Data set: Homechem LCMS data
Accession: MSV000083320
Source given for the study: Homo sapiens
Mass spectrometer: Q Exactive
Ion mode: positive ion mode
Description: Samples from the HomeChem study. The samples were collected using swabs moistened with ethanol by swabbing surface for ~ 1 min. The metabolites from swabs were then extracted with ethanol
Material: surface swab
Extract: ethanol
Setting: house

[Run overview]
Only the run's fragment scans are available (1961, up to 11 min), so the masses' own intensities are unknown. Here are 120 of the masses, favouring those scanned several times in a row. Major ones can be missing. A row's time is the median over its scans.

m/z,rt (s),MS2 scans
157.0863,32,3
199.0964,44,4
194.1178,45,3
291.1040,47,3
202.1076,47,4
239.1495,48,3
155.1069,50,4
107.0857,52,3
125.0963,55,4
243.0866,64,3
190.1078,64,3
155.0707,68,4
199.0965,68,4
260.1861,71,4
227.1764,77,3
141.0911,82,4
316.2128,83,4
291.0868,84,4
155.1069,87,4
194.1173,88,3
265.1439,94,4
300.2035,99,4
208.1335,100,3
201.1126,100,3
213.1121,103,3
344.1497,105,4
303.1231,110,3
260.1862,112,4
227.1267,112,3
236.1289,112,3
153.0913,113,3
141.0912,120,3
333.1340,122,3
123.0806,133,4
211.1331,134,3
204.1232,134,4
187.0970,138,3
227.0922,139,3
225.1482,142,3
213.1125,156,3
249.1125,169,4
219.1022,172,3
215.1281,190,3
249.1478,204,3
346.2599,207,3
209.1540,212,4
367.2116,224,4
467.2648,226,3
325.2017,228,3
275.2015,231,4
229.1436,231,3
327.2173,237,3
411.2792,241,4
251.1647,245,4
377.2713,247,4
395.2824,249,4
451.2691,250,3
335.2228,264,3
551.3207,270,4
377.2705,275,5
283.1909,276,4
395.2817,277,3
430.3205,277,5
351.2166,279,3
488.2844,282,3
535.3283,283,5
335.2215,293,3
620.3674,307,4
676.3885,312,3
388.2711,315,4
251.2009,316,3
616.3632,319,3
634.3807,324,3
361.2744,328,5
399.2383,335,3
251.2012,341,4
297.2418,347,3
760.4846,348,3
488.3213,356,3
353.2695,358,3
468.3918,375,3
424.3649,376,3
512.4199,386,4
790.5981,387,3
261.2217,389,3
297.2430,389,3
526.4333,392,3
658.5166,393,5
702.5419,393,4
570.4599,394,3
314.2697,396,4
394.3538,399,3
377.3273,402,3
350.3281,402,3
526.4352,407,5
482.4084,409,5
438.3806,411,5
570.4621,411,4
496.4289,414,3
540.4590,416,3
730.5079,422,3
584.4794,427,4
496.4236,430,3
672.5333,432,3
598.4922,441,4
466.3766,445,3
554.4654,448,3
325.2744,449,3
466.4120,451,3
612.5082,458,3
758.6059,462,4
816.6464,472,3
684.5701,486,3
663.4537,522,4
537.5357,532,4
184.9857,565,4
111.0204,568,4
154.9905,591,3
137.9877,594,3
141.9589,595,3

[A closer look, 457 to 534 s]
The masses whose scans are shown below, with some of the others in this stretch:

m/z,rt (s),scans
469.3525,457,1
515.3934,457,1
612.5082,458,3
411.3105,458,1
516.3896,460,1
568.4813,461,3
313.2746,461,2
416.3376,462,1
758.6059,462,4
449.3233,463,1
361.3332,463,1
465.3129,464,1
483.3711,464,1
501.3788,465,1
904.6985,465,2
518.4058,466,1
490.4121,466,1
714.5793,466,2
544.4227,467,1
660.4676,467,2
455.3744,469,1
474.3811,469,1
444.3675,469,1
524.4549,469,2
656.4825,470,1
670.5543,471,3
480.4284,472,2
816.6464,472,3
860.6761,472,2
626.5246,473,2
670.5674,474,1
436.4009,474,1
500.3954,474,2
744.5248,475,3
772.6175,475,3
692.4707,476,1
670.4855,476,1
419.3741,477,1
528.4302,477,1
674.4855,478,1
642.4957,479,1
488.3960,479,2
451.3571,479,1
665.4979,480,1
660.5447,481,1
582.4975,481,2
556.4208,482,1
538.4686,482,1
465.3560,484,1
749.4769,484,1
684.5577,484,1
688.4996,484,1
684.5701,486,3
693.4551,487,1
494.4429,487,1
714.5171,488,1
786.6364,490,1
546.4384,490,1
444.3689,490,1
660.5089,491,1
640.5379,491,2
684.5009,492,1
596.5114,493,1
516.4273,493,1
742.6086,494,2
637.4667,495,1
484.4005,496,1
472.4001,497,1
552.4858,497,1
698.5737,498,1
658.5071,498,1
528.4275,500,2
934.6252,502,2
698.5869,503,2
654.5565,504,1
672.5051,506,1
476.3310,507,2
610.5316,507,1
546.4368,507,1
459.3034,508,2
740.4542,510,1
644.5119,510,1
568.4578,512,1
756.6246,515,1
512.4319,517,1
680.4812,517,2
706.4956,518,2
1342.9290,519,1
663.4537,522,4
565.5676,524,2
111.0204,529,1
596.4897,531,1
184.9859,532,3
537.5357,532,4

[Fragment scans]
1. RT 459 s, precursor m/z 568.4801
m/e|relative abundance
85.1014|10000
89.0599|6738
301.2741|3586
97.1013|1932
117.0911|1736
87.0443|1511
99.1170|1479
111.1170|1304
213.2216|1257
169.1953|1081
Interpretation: [M+NH4]+ of C30H62O8; a weak lead is CCCCCCCCCCCCOCC(C)OCC(C)OCC(C)OCC(C)OCCOCCOCCO or something close to it. Class: Organooxygen compounds.
Assigned peaks:
85.1014 C6H13+
87.0443 C4H7O2+
97.1013 C7H13+
99.1170 C7H15+
111.1170 C8H15+
117.0911 C6H13O2+
169.1953 C12H25+
213.2216 C14H29O+
301.2741 C18H37O3+

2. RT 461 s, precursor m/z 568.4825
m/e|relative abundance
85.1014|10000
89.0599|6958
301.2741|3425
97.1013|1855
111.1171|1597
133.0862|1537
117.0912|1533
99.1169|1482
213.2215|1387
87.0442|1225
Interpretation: [M+NH4]+ of C30H62O8; a weak lead is CCCCCCCCCCCCOCC(C)OCC(C)OCC(C)OCC(C)OCCOCCOCCO or something close to it. Class: Organooxygen compounds.
Assigned peaks:
85.1014 C6H13+
87.0442 C4H7O2+
97.1013 C7H13+
99.1169 C7H15+
111.1171 C8H15+
117.0912 C6H13O2+
213.2215 C14H29O+
301.2741 C18H37O3+

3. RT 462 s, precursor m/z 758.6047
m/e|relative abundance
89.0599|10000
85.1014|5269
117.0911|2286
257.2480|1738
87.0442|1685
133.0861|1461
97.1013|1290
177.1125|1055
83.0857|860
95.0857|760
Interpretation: [M+NH4]+ of C39H80O12; a weak lead is CCCCCCCCCCCCCCCCCOCCOCCOCCOCCOCCOCCOCCOCCOCCOCCOCCO or something close to it. Class: Organooxygen compounds.
Assigned peaks:
83.0857 C6H11+
85.1014 C6H13+
87.0442 C4H7O2+
89.0599 C4H9O2+
95.0857 C7H11+
97.1013 C7H13+
117.0911 C6H13O2+
133.0861 C6H13O3+
177.1125 C8H17O4+
257.2480 C16H33O2+

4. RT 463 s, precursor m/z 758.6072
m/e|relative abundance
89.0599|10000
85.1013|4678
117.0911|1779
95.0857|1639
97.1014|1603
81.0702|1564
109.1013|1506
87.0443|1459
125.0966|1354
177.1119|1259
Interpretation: Fragments with one fitting formula: 109.1013 C8H13+, 97.1014 C7H13+, 95.0857 C7H11+, 89.0599 C4H9O2+, 87.0443 C4H7O2+, 85.1013 C6H13+, 81.0702 C6H9+. Commonly read as 89.0599 (polyethylene glycol unit), though other structures fit.

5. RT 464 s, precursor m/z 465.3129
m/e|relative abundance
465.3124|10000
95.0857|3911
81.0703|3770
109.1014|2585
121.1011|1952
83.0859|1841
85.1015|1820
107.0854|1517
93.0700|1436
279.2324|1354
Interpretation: Fragments with one fitting formula: 109.1014 C8H13+, 107.0854 C8H11+, 95.0857 C7H11+, 93.0700 C7H9+, 85.1015 C6H13+, 83.0859 C6H11+, 81.0703 C6H9+. Formula candidates: C29H41N2O3+, score 0.27; C27H46O4P+, score 0.12.

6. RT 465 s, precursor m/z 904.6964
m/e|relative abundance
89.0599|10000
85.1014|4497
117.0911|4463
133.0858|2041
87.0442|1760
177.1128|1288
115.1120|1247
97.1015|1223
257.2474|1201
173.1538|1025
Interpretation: Likely formula C46H94O15 ([M+NH4]+, ion C46H98NO15+).
Assigned peaks:
85.1014 C6H13+
87.0442 C4H7O2+
89.0599 C4H9O2+
97.1015 C7H13+
115.1120 C7H15O+
117.0911 C6H13O2+
133.0858 C6H13O3+
173.1538 C10H21O2+
177.1128 C8H17O4+
257.2474 C16H33O2+

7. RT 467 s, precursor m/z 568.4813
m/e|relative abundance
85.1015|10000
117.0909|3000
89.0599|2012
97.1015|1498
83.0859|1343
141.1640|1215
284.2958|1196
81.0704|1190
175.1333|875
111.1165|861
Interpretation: [M+NH4]+ of C30H62O8; a weak lead is CCCCCCCCCCCCOCC(C)OCC(C)OCC(C)OCC(C)OCCOCCOCCO or something close to it. Class: Organooxygen compounds.
Assigned peaks:
81.0704 C6H9+
83.0859 C6H11+
85.1015 C6H13+
97.1015 C7H13+
111.1165 C8H15+
117.0909 C6H13O2+
141.1640 C10H21+
175.1333 C9H19O3+
284.2958 C18H38NO+

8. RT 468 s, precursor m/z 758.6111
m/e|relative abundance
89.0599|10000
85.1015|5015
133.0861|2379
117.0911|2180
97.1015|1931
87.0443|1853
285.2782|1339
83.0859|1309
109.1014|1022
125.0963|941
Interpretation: Fragments with one fitting formula: 133.0861 C6H13O3+, 117.0911 C6H13O2+, 109.1014 C8H13+, 97.1015 C7H13+, 89.0599 C4H9O2+, 87.0443 C4H7O2+, 85.1015 C6H13+, 83.0859 C6H11+. Commonly read as 133.0861 (polyethylene glycol unit), 89.0599 (polyethylene glycol unit), though other structures fit.

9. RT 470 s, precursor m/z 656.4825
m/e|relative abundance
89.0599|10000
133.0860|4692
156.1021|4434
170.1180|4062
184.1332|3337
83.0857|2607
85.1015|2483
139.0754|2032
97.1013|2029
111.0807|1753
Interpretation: Fragments with one fitting formula: 170.1180 C9H16NO2+, 156.1021 C8H14NO2+, 111.0807 C7H11O+, 97.1013 C7H13+, 89.0599 C4H9O2+, 85.1015 C6H13+, 83.0857 C6H11+. Commonly read as 89.0599 (polyethylene glycol unit), though other structures fit.

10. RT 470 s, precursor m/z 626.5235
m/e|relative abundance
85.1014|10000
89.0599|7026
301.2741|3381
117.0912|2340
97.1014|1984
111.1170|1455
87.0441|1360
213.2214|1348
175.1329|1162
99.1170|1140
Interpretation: Likely formula C33H68O9 ([M+NH4]+, ion C33H72NO9+).
Assigned peaks:
85.1014 C6H13+
87.0441 C4H7O2+
97.1014 C7H13+
99.1170 C7H15+
111.1170 C8H15+
117.0912 C6H13O2+
175.1329 C9H19O3+
213.2214 C14H29O+
301.2741 C18H37O3+
Candidates for C33H68O9 [M+NH4]+, with the chance of each:
8% CCCCCCCCCCCCOCCOCCOCCOC(C)COC(C)COC(C)COC(C)COC(C)CO (in silico)
3% CCCCCCCCCCCCOCCOCCOCCOCC(C)OCC(C)OCC(C)OCC(C)OCC(C)O (in silico)
89% none of these

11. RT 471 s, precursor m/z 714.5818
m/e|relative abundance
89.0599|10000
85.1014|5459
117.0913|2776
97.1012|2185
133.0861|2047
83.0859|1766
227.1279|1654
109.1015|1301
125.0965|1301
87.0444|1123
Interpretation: Fragments with one fitting formula: 133.0861 C6H13O3+, 117.0913 C6H13O2+, 109.1015 C8H13+, 97.1012 C7H13+, 89.0599 C4H9O2+, 87.0444 C4H7O2+, 85.1014 C6H13+, 83.0859 C6H11+. Commonly read as 133.0861 (polyethylene glycol unit), 89.0599 (polyethylene glycol unit), though other structures fit.

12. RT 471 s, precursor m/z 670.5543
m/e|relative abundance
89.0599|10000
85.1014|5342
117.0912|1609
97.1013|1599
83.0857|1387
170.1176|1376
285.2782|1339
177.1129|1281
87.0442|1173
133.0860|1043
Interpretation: Fragments with one fitting formula: 117.0912 C6H13O2+, 97.1013 C7H13+, 89.0599 C4H9O2+, 87.0442 C4H7O2+, 85.1014 C6H13+, 83.0857 C6H11+. Commonly read as 89.0599 (polyethylene glycol unit), though other structures fit.

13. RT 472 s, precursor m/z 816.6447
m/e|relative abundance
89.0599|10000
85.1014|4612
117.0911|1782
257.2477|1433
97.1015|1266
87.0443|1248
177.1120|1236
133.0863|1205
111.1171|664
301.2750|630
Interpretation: [M+NH4]+ of C42H86O13; a weak lead is CCCCCCCCCCCCCOCCOCCOCCOCCOCCOCCOCCOCCOCCOCCOCCOCCOCCCCC or something close to it.
Assigned peaks:
85.1014 C6H13+
87.0443 C4H7O2+
89.0599 C4H9O2+
97.1015 C7H13+
111.1171 C8H15+
117.0911 C6H13O2+
133.0863 C6H13O3+
177.1120 C8H17O4+
257.2477 C16H33O2+
301.2750 C18H37O3+

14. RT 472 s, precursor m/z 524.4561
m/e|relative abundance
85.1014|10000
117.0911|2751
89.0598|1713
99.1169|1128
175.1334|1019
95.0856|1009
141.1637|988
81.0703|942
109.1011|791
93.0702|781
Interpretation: Likely formula C28H58O7 ([M+NH4]+, ion C28H62NO7+). This scan alone may not settle the call.
Assigned peaks:
81.0703 C6H9+
85.1014 C6H13+
93.0702 C7H9+
95.0856 C7H11+
99.1169 C7H15+
109.1011 C8H13+
117.0911 C6H13O2+
141.1637 C10H21+
175.1334 C9H19O3+
Candidates for C28H58O7 [M+NH4]+, with the chance of each:
8% CCCCCCCCCCOCC(C)OCC(C)OCC(C)OCC(C)OCC(C)OCC(C)O (in silico)
4% CCCCCCCCCCCCCCCCOCCOCCOCCOCCOCCOCCO
3% CCCCCCCCCCCCCOCC(C)OCC(C)OCC(C)OCCOCCOCCO
85% none of these

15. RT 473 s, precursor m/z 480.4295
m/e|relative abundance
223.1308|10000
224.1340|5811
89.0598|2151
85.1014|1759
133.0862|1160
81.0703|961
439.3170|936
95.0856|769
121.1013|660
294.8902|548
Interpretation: Tentative composition C26H58NO6+. This scan alone may not settle the call.

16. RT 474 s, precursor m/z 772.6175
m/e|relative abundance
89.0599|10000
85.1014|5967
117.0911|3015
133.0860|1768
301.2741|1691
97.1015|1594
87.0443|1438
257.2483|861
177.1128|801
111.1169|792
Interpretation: [M+NH4]+ of C40H82O12; a weak lead is CCCCCCCCCCCCCCCCCCOCCOCCOCCOCCOCCOCCOCCOCCOCCOCCOCCO or something close to it.
Assigned peaks:
85.1014 C6H13+
87.0443 C4H7O2+
89.0599 C4H9O2+
97.1015 C7H13+
111.1169 C8H15+
117.0911 C6H13O2+
133.0860 C6H13O3+
177.1128 C8H17O4+
257.2483 C16H33O2+
301.2741 C18H37O3+

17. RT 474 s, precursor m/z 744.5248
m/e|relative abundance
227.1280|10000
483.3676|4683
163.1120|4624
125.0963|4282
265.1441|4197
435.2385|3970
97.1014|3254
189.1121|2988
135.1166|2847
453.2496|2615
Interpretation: Tentative composition C40H74NO11+.
Assigned peaks:
97.1014 C7H13+
135.1166 C10H15+
163.1120 C11H15O+
189.1121 C9H17O4+
227.1280 C12H19O4+
265.1441 C15H21O4+
483.3676 C28H51O6+

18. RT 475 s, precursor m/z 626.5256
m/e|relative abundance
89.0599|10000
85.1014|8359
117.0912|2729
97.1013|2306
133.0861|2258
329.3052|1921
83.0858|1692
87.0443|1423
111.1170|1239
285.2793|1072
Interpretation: Likely formula C33H68O9 ([M+NH4]+, ion C33H72NO9+).
Assigned peaks:
83.0858 C6H11+
85.1014 C6H13+
87.0443 C4H7O2+
97.1013 C7H13+
111.1170 C8H15+
117.0912 C6H13O2+
285.2793 C18H37O2+
329.3052 C20H41O3+

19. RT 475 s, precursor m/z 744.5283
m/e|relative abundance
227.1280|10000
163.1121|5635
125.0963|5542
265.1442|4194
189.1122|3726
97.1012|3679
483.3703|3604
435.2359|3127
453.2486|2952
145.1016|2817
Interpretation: Tentative composition C40H74NO11+.
Assigned peaks:
97.1012 C7H13+
145.1016 C11H13+
163.1121 C11H15O+
189.1122 C9H17O4+
227.1280 C12H19O4+
265.1442 C15H21O4+
483.3703 C28H51O6+

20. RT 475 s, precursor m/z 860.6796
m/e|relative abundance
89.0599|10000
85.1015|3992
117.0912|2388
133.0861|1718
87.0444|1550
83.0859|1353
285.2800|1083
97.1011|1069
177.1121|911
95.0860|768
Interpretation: Fragments with one fitting formula: 133.0861 C6H13O3+, 117.0912 C6H13O2+, 97.1011 C7H13+, 95.0860 C7H11+, 89.0599 C4H9O2+, 87.0444 C4H7O2+, 85.1015 C6H13+, 83.0859 C6H11+. Commonly read as 133.0861 (polyethylene glycol unit), 89.0599 (polyethylene glycol unit), though other structures fit.

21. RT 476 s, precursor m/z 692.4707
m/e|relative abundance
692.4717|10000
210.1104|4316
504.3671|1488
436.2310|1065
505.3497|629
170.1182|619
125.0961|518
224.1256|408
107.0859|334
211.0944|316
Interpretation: Likely formula C37H67NO9 ([M+Na]+, ion C37H67NNaO9+). Class: Glycerolipids.
Assigned peaks:
107.0859 C8H11+
170.1182 C9H16NO2+
210.1104 C9H17NNaO3+
211.0944 C9H16NaO4+
224.1256 C10H19NNaO3+
436.2310 C21H35NNaO7+
505.3497 C28H50NaO6+
692.4717 C37H67NNaO9+ precursor
Candidates for C37H67NO9 [M+Na]+, with the chance of each:
13% CCCCCCCCCCCCCCCC(=O)OCC(COC(=O)CCCCCCCC(N)=O)OC(=O)CCCCCCCC(=O)O (in silico)
87% none of these

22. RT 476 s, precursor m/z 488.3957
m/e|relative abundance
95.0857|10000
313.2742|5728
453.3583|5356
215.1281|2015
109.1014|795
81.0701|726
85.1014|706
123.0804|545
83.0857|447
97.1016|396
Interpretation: Ion formula C27H54NO6+; adduct and structure open. Class: Glycerolipids.
Assigned peaks:
81.0701 C6H9+
83.0857 C6H11+
85.1014 C6H13+
95.0857 C7H11+
109.1014 C8H13+
215.1281 C11H19O4+
313.2742 C19H37O3+
453.3583 C27H49O5+ (loss of H2O + NH3)

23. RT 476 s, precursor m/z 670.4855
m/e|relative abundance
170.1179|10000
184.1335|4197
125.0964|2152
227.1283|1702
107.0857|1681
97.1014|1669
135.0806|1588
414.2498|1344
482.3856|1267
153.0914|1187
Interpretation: Likely formula C37H67NO9 ([M+H]+, ion C37H68NO9+).
Assigned peaks:
97.1014 C7H13+
107.0857 C8H11+
153.0914 C9H13O2+
170.1179 C9H16NO2+
184.1335 C10H18NO2+
227.1283 C12H19O4+
414.2498 C21H36NO7+
482.3856 C28H52NO5+

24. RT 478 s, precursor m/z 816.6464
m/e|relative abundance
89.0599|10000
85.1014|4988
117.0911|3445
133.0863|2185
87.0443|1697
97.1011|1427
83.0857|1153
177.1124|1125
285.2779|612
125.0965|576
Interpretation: Likely formula C42H86O13 ([M+NH4]+, ion C42H90NO13+). This scan alone may not settle the call.
Assigned peaks:
83.0857 C6H11+
85.1014 C6H13+
87.0443 C4H7O2+
89.0599 C4H9O2+
97.1011 C7H13+
117.0911 C6H13O2+
133.0863 C6H13O3+
177.1124 C8H17O4+
285.2779 C18H37O2+

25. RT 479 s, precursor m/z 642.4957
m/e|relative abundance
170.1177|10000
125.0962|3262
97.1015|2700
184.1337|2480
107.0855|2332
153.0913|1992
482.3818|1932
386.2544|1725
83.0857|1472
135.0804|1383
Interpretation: Likely formula C36H67NO8 ([M+H]+, ion C36H68NO8+).
Assigned peaks:
83.0857 C6H11+
97.1015 C7H13+
107.0855 C8H11+
153.0913 C9H13O2+
170.1177 C9H16NO2+
184.1337 C10H18NO2+
386.2544 C20H36NO6+

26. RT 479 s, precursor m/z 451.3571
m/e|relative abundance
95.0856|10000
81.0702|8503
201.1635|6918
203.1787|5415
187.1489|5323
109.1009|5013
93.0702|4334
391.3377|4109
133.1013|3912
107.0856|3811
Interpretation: Ion formula C31H47O2+; adduct and structure open. Class: Prenol lipids.
Assigned peaks:
81.0702 C6H9+
93.0702 C7H9+
95.0856 C7H11+
107.0856 C8H11+
109.1009 C8H13+
133.1013 C10H13+
187.1489 C14H19+
201.1635 C15H21+
203.1787 C15H23+
391.3377 C29H43+ (loss of C2H4O2)

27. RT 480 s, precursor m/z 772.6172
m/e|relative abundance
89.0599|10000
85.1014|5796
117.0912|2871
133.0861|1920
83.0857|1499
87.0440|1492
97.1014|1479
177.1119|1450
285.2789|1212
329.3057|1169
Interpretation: [M+NH4]+ of C40H82O12; a weak lead is CCCCCCCCCCCCCCCCCCOCCOCCOCCOCCOCCOCCOCCOCCOCCOCCOCCO or something close to it. Class: Organooxygen compounds.
Assigned peaks:
83.0857 C6H11+
85.1014 C6H13+
87.0440 C4H7O2+
89.0599 C4H9O2+
97.1014 C7H13+
117.0912 C6H13O2+
133.0861 C6H13O3+
177.1119 C8H17O4+
285.2789 C18H37O2+
329.3057 C20H41O3+

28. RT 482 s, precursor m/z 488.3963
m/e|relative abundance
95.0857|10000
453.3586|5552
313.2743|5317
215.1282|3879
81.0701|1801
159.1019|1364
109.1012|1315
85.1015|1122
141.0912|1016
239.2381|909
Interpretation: Tentative composition C27H54NO6+.
Assigned peaks:
81.0701 C6H9+
85.1015 C6H13+
95.0857 C7H11+
109.1012 C8H13+
141.0912 C8H13O2+
159.1019 C8H15O3+
215.1282 C11H19O4+
239.2381 C16H31O+
313.2743 C19H37O3+
453.3586 C27H49O5+ (loss of H2O + NH3)

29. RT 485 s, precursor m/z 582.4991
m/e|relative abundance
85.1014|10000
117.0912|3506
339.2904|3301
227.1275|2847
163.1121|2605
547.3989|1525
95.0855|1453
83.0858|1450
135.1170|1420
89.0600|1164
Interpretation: Fragments with one fitting formula: 163.1121 C11H15O+, 135.1170 C10H15+, 117.0912 C6H13O2+, 95.0855 C7H11+, 89.0600 C4H9O2+, 85.1014 C6H13+, 83.0858 C6H11+.

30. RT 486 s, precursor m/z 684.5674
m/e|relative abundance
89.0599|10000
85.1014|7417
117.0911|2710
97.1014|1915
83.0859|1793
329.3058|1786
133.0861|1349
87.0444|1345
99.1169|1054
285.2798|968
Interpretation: Tentative composition C36H78NO10+. Another ion of the same compound would help confirm this.
Assigned peaks:
83.0859 C6H11+
85.1014 C6H13+
87.0444 C4H7O2+
97.1014 C7H13+
99.1169 C7H15+
117.0911 C6H13O2+
285.2798 C18H37O2+
329.3058 C20H41O3+

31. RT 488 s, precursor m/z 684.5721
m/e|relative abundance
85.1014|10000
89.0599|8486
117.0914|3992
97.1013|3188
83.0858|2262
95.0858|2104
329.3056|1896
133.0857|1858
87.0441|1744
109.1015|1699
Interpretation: Fragments with one fitting formula: 117.0914 C6H13O2+, 109.1015 C8H13+, 97.1013 C7H13+, 95.0858 C7H11+, 89.0599 C4H9O2+, 87.0441 C4H7O2+, 85.1014 C6H13+, 83.0858 C6H11+. Commonly read as 89.0599 (polyethylene glycol unit), though other structures fit.

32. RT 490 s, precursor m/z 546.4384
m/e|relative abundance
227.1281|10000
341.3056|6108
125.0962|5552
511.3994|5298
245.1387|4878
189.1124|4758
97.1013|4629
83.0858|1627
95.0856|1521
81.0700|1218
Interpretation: Tentative composition C30H60NO7+.
Assigned peaks:
81.0700 C6H9+
83.0858 C6H11+
95.0856 C7H11+
97.1013 C7H13+
189.1124 C9H17O4+
227.1281 C12H19O4+
245.1387 C12H21O5+
341.3056 C21H41O3+
511.3994 C30H55O6+ (loss of H2O + NH3)

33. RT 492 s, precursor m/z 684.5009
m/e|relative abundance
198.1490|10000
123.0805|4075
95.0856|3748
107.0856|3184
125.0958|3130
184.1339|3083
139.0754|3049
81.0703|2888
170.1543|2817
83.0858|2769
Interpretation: Fragments with one fitting formula: 170.1543 C10H20NO+, 107.0856 C8H11+, 95.0856 C7H11+, 83.0858 C6H11+, 81.0703 C6H9+. Formula candidates: C45H66NO4+, score 0.41.

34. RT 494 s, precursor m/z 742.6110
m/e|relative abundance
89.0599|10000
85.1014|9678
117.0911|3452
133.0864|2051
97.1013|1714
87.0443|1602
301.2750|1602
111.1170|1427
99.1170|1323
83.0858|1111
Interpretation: Fragments with one fitting formula: 133.0864 C6H13O3+, 117.0911 C6H13O2+, 111.1170 C8H15+, 99.1170 C7H15+, 97.1013 C7H13+, 89.0599 C4H9O2+, 87.0443 C4H7O2+, 85.1014 C6H13+, 83.0858 C6H11+. Commonly read as 133.0864 (polyethylene glycol unit), 89.0599 (polyethylene glycol unit), though other structures fit.

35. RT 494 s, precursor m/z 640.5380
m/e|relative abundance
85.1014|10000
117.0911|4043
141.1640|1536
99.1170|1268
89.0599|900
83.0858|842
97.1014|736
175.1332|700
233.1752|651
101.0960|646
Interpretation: Likely formula C34H70O9 ([M+NH4]+, ion C34H74NO9+). Class: Organooxygen compounds.
Assigned peaks:
83.0858 C6H11+
85.1014 C6H13+
97.1014 C7H13+
99.1170 C7H15+
101.0960 C6H13O+
117.0911 C6H13O2+
141.1640 C10H21+
175.1332 C9H19O3+
233.1752 C12H25O4+
Candidates for C34H70O9 [M+NH4]+, with the chance of each:
19% CCCCCCCCCCOCC(C)OCC(C)OCC(C)OCC(C)OCC(C)OCC(C)OCC(C)OCC(C)O (in silico)
81% none of these

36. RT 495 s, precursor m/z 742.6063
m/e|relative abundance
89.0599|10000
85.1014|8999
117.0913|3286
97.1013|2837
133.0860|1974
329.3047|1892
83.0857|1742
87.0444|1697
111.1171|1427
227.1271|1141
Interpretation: Likely formula C39H80O11 ([M+NH4]+, ion C39H84NO11+). Class: Organooxygen compounds.
Assigned peaks:
83.0857 C6H11+
85.1014 C6H13+
87.0444 C4H7O2+
97.1013 C7H13+
111.1171 C8H15+
117.0913 C6H13O2+
227.1271 C12H19O4+
329.3047 C20H41O3+

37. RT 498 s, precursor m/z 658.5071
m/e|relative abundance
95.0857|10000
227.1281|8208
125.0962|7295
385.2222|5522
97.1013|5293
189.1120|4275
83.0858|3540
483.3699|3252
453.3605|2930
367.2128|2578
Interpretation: Fragments with one fitting formula: 97.1013 C7H13+, 95.0857 C7H11+, 83.0858 C6H11+. Formula candidates: C40H68NO6+, score 0.39.

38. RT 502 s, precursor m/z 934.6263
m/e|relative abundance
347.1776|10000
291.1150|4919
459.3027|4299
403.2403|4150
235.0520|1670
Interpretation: Tentatively bis(2,4-ditert-butylphenyl) hydrogen phosphite, CC(C)(C)c1ccc(OP(O)Oc2ccc(C(C)(C)C)cc2C(C)(C)C)c(C(C)(C)C)c1 (C28H43O3P, [2M+NH4]+). Class: Benzene and substituted derivatives. Another ion of the same compound would help confirm this.
Assigned peaks:
235.0520 C12H12O3P+
291.1150 C16H20O3P+
347.1776 C20H28O3P+
403.2403 C24H36O3P+

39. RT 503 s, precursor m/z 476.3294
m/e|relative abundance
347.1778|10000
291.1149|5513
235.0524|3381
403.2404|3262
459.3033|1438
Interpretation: Elutes with scan 38, and the two masses fit one molecule, C28H43O3P, as [2M+NH4]+ there and [M+NH4]+ here. Tentatively bis(2,4-ditert-butylphenyl) hydrogen phosphite, CC(C)(C)c1ccc(OP(O)Oc2ccc(C(C)(C)C)cc2C(C)(C)C)c(C(C)(C)C)c1 (C28H43O3P, [M+NH4]+). Class: Benzene and substituted derivatives.
Assigned peaks:
235.0524 C12H12O3P+
291.1149 C16H20O3P+
347.1778 C20H28O3P+
403.2404 C24H36O3P+ (loss of C4H11N)
459.3033 C28H44O3P+ (loss of NH3)
Candidates for C28H43O3P [M+NH4]+, with the chance of each:
57% bis(2,4-ditert-butylphenyl) hydrogen phosphite, CC(C)(C)c1ccc(OP(O)Oc2ccc(C(C)(C)C)cc2C(C)(C)C)c(C(C)(C)C)c1
43% none of these

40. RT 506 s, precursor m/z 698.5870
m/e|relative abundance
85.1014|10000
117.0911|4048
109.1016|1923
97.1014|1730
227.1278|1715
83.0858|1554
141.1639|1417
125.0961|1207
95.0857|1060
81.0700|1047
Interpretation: Fragments with one fitting formula: 141.1639 C10H21+, 109.1016 C8H13+, 97.1014 C7H13+, 95.0857 C7H11+, 85.1014 C6H13+, 83.0858 C6H11+, 81.0700 C6H9+. Formula candidates: C41H81NO5P+, score 0.17.

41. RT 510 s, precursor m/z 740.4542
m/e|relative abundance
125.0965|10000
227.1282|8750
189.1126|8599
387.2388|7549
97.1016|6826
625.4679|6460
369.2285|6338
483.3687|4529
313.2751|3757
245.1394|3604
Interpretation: Fragments with one fitting formula: 97.1016 C7H13+. Formula candidates: C46H62NO7+, score 0.24; C39H67NO10P+, score 0.10; C37H67NNaO12+, score 0.08.

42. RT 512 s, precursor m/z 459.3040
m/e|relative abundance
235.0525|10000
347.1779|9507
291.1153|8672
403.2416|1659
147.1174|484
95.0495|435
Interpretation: Likely formula C28H43O3P ([M+H]+, ion C28H44O3P+).
Assigned peaks:
147.1174 C11H15+
235.0525 C12H12O3P+
291.1153 C16H20O3P+
347.1779 C20H28O3P+
403.2416 C24H36O3P+ (loss of C4H8)
Candidates for C28H43O3P [M+H]+, with the chance of each:
49% bis(2,4-ditert-butylphenyl) hydrogen phosphite, CC(C)(C)c1ccc(OP(O)Oc2ccc(C(C)(C)C)cc2C(C)(C)C)c(C(C)(C)C)c1
3% bis(3,5-ditert-butylphenyl) hydrogen phosphite, CC(C)(C)c1cc(OP(O)Oc2cc(C(C)(C)C)cc(C(C)(C)C)c2)cc(C(C)(C)C)c1
3% bis(3,4-ditert-butylphenyl) hydrogen phosphite, CC(C)(C)c1ccc(OP(O)Oc2ccc(C(C)(C)C)c(C(C)(C)C)c2)cc1C(C)(C)C
45% none of these

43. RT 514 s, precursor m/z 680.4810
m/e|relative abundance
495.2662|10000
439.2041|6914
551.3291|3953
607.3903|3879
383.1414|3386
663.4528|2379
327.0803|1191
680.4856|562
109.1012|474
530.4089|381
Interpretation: Likely Tris(2,4-di-tert-butylphenyl)phosphate, CC(C)(C)c1ccc(OP(=O)(Oc2ccc(C(C)(C)C)cc2C(C)(C)C)Oc2ccc(C(C)(C)C)cc2C(C)(C)C)c(C(C)(C)C)c1 (C42H63O4P, [M+NH4]+). Class: Organic phosphoric acids and derivatives.
Assigned peaks:
109.1012 C8H13+
383.1414 C22H24O4P+
439.2041 C26H32O4P+
495.2662 C30H40O4P+
551.3291 C34H48O4P+
607.3903 C38H56O4P+ (loss of C4H11N)
663.4528 C42H64O4P+ (loss of NH3)
680.4856 C42H67NO4P+ precursor
Candidates for C42H63O4P [M+NH4]+, with the chance of each:
84% Tris(2,4-di-tert-butylphenyl)phosphate, CC(C)(C)c1ccc(OP(=O)(Oc2ccc(C(C)(C)C)cc2C(C)(C)C)Oc2ccc(C(C)(C)C)cc2C(C)(C)C)c(C(C)(C)C)c1
16% none of these

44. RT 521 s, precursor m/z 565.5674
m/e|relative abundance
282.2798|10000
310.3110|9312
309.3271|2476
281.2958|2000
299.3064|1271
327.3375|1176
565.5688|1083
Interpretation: Likely N-[2-(hexadecanoylamino)ethyl]octadecanamide, CCCCCCCCCCCCCCCCCC(=O)NCCNC(=O)CCCCCCCCCCCCCCC or a close isomer (C36H72N2O2, [M+H]+). Class: Fatty Acyls.
Assigned peaks:
281.2958 C18H37N2+
282.2798 C18H36NO+
299.3064 C18H39N2O+
309.3271 C20H41N2+
310.3110 C20H40NO+
327.3375 C20H43N2O+
565.5688 C36H73N2O2+ precursor

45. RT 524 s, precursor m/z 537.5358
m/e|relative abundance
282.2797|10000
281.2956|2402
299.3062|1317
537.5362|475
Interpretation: Likely N-[2-(hexadecanoylamino)ethyl]hexadecanamide, CCCCCCCCCCCCCCCC(=O)NCCNC(=O)CCCCCCCCCCCCCCC or a close isomer (C34H68N2O2, [M+H]+). Class: Fatty Acyls.
Assigned peaks:
281.2956 C18H37N2+
282.2797 C18H36NO+
299.3062 C18H39N2O+
537.5362 C34H69N2O2+ precursor

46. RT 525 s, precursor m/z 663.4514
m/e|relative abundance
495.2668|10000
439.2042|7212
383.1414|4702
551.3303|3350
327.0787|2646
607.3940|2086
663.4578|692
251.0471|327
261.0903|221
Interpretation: Elutes with scan 43, and the two masses fit one molecule, C42H63O4P, as [M+NH4]+ there and [M+H]+ here. Likely Tris(2,4-di-tert-butylphenyl)phosphate, CC(C)(C)c1ccc(OP(=O)(Oc2ccc(C(C)(C)C)cc2C(C)(C)C)Oc2ccc(C(C)(C)C)cc2C(C)(C)C)c(C(C)(C)C)c1 (C42H63O4P, [M+H]+). Class: Organic phosphoric acids and derivatives.
Assigned peaks:
327.0787 C18H16O4P+
383.1414 C22H24O4P+
439.2042 C26H32O4P+
495.2668 C30H40O4P+
551.3303 C34H48O4P+
607.3940 C38H56O4P+ (loss of C4H8)
663.4578 C42H64O4P+ precursor
Candidates for C42H63O4P [M+H]+, with the chance of each:
90% Tris(2,4-di-tert-butylphenyl)phosphate, CC(C)(C)c1ccc(OP(=O)(Oc2ccc(C(C)(C)C)cc2C(C)(C)C)Oc2ccc(C(C)(C)C)cc2C(C)(C)C)c(C(C)(C)C)c1
10% none of these

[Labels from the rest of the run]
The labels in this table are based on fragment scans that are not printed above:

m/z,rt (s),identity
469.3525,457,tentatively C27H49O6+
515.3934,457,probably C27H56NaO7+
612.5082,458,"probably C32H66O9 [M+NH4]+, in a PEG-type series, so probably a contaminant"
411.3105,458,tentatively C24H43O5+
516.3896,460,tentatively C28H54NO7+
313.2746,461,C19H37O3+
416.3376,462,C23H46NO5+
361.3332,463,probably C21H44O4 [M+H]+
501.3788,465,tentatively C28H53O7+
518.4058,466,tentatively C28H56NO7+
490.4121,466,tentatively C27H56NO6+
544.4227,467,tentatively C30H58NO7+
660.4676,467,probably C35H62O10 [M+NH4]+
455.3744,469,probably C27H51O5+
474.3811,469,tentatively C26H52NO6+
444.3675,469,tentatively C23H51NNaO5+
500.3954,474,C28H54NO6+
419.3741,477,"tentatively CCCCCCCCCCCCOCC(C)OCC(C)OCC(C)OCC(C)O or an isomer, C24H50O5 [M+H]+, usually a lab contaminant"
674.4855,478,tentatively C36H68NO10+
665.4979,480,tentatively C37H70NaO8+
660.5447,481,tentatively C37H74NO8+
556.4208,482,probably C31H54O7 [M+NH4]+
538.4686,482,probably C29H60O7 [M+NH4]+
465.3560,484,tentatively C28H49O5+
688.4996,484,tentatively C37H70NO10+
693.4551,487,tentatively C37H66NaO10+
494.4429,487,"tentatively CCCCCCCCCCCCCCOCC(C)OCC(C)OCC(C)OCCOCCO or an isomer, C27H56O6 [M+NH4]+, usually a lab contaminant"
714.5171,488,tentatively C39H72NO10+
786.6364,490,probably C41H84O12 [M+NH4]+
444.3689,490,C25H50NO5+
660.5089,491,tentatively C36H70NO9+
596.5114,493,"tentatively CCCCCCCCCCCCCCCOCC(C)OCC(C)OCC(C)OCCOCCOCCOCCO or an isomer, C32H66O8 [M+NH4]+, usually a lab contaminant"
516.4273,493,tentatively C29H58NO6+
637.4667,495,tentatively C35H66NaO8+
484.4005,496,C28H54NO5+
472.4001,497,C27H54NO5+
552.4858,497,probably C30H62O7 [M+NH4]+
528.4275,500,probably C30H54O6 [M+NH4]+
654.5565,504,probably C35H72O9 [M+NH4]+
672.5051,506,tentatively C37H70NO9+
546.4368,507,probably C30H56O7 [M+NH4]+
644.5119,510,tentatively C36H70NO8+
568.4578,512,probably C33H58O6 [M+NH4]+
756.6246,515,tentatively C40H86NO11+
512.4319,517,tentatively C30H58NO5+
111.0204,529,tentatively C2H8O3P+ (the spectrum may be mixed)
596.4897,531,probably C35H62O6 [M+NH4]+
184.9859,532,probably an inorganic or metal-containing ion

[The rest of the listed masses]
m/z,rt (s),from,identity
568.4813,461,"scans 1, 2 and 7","tentatively CCCCCCCCCCCCOCC(C)OCC(C)OCC(C)OCC(C)OCCOCCOCCO or an isomer, C30H62O8 [M+NH4]+, usually a lab contaminant"
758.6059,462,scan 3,"tentatively CCCCCCCCCCCCCCCCCOCCOCCOCCOCCOCCOCCOCCOCCOCCOCCOCCO or an isomer, C39H80O12 [M+NH4]+, usually a lab contaminant"
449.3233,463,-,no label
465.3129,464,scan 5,no label
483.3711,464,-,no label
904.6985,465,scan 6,probably C46H94O15 [M+NH4]+
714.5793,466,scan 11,no label
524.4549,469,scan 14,"probably C28H58O7 [M+NH4]+, in a PEG-type series, so probably a contaminant"
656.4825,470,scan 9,no label
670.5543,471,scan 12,no label
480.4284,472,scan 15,"tentatively C26H58NO6+, in a PEG-type series, so probably a contaminant"
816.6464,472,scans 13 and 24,"tentatively CCCCCCCCCCCCCOCCOCCOCCOCCOCCOCCOCCOCCOCCOCCOCCOCCOCCCCC or an isomer, C42H86O13 [M+NH4]+, usually a lab contaminant"
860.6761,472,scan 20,no label
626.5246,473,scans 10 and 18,probably C33H68O9 [M+NH4]+
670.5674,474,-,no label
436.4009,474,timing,"probably [M+NH4]+ of the molecule that gives 419.3741 (tentatively CCCCCCCCCCCCOCC(C)OCC(C)OCC(C)OCC(C)O or an isomer), usually a lab contaminant"
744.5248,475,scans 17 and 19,tentatively C40H74NO11+
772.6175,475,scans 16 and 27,"tentatively CCCCCCCCCCCCCCCCCCOCCOCCOCCOCCOCCOCCOCCOCCOCCOCCOCCO or an isomer, C40H82O12 [M+NH4]+, usually a lab contaminant"
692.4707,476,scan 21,probably C37H67NO9 [M+Na]+
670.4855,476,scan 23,probably C37H67NO9 [M+H]+
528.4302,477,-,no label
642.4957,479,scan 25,probably C36H67NO8 [M+H]+
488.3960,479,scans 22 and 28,C27H54NO6+
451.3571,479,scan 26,C31H47O2+
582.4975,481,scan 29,no label
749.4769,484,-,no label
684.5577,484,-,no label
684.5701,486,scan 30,tentatively C36H78NO10+
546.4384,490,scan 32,tentatively C30H60NO7+
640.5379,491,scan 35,probably C34H70O9 [M+NH4]+
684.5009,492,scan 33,no label
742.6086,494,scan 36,probably C39H80O11 [M+NH4]+
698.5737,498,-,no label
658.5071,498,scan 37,no label
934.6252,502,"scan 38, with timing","probably [2M+NH4]+ of the molecule that gives 476.3310 (C28H43O3P), usually a lab contaminant"
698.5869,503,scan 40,no label
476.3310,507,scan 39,"tentatively bis(2,4-ditert-butylphenyl) hydrogen phosphite, C28H43O3P [M+NH4]+, usually a lab contaminant"
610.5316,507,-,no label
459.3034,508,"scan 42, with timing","probably [M+H]+ of the molecule that gives 476.3310 (C28H43O3P), usually a lab contaminant"
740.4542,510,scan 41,no label
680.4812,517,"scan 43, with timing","probably [M+NH4]+ of the molecule that gives 663.4537 (likely Tris(2,4-di-tert-butylphenyl)phosphate), usually a lab contaminant"
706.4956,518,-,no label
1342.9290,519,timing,"probably [2M+NH4]+ of the molecule that gives 663.4537 (likely Tris(2,4-di-tert-butylphenyl)phosphate), usually a lab contaminant"
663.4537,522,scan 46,"likely Tris(2,4-di-tert-butylphenyl)phosphate, C42H63O4P [M+H]+, usually a lab contaminant"
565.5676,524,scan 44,"likely N-[2-(hexadecanoylamino)ethyl]octadecanamide or an isomer, C36H72N2O2 [M+H]+, usually a lab contaminant"
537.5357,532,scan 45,"likely N-[2-(hexadecanoylamino)ethyl]hexadecanamide or an isomer, C34H68N2O2 [M+H]+, usually a lab contaminant"

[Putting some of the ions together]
- At 477 s, 2 masses probably come from one molecule, tentatively CCCCCCCCCCCCOCC(C)OCC(C)OCC(C)OCC(C)O or an isomer (C24H50O5), usually a lab contaminant: 419.3741 [M+H]+ and 436.4009 [M+NH4]+.
- At 507 s, 3 masses probably come from one molecule, tentatively bis(2,4-ditert-butylphenyl) hydrogen phosphite (C28H43O3P), usually a lab contaminant: 476.3310 [M+NH4]+, 459.3034 [M+H]+ and 934.6252 [2M+NH4]+.
- At 522 s, 3 masses probably come from one molecule, likely Tris(2,4-di-tert-butylphenyl)phosphate (C42H63O4P), usually a lab contaminant: 663.4537 [M+H]+, 680.4812 [M+NH4]+ and 1342.9290 [2M+NH4]+.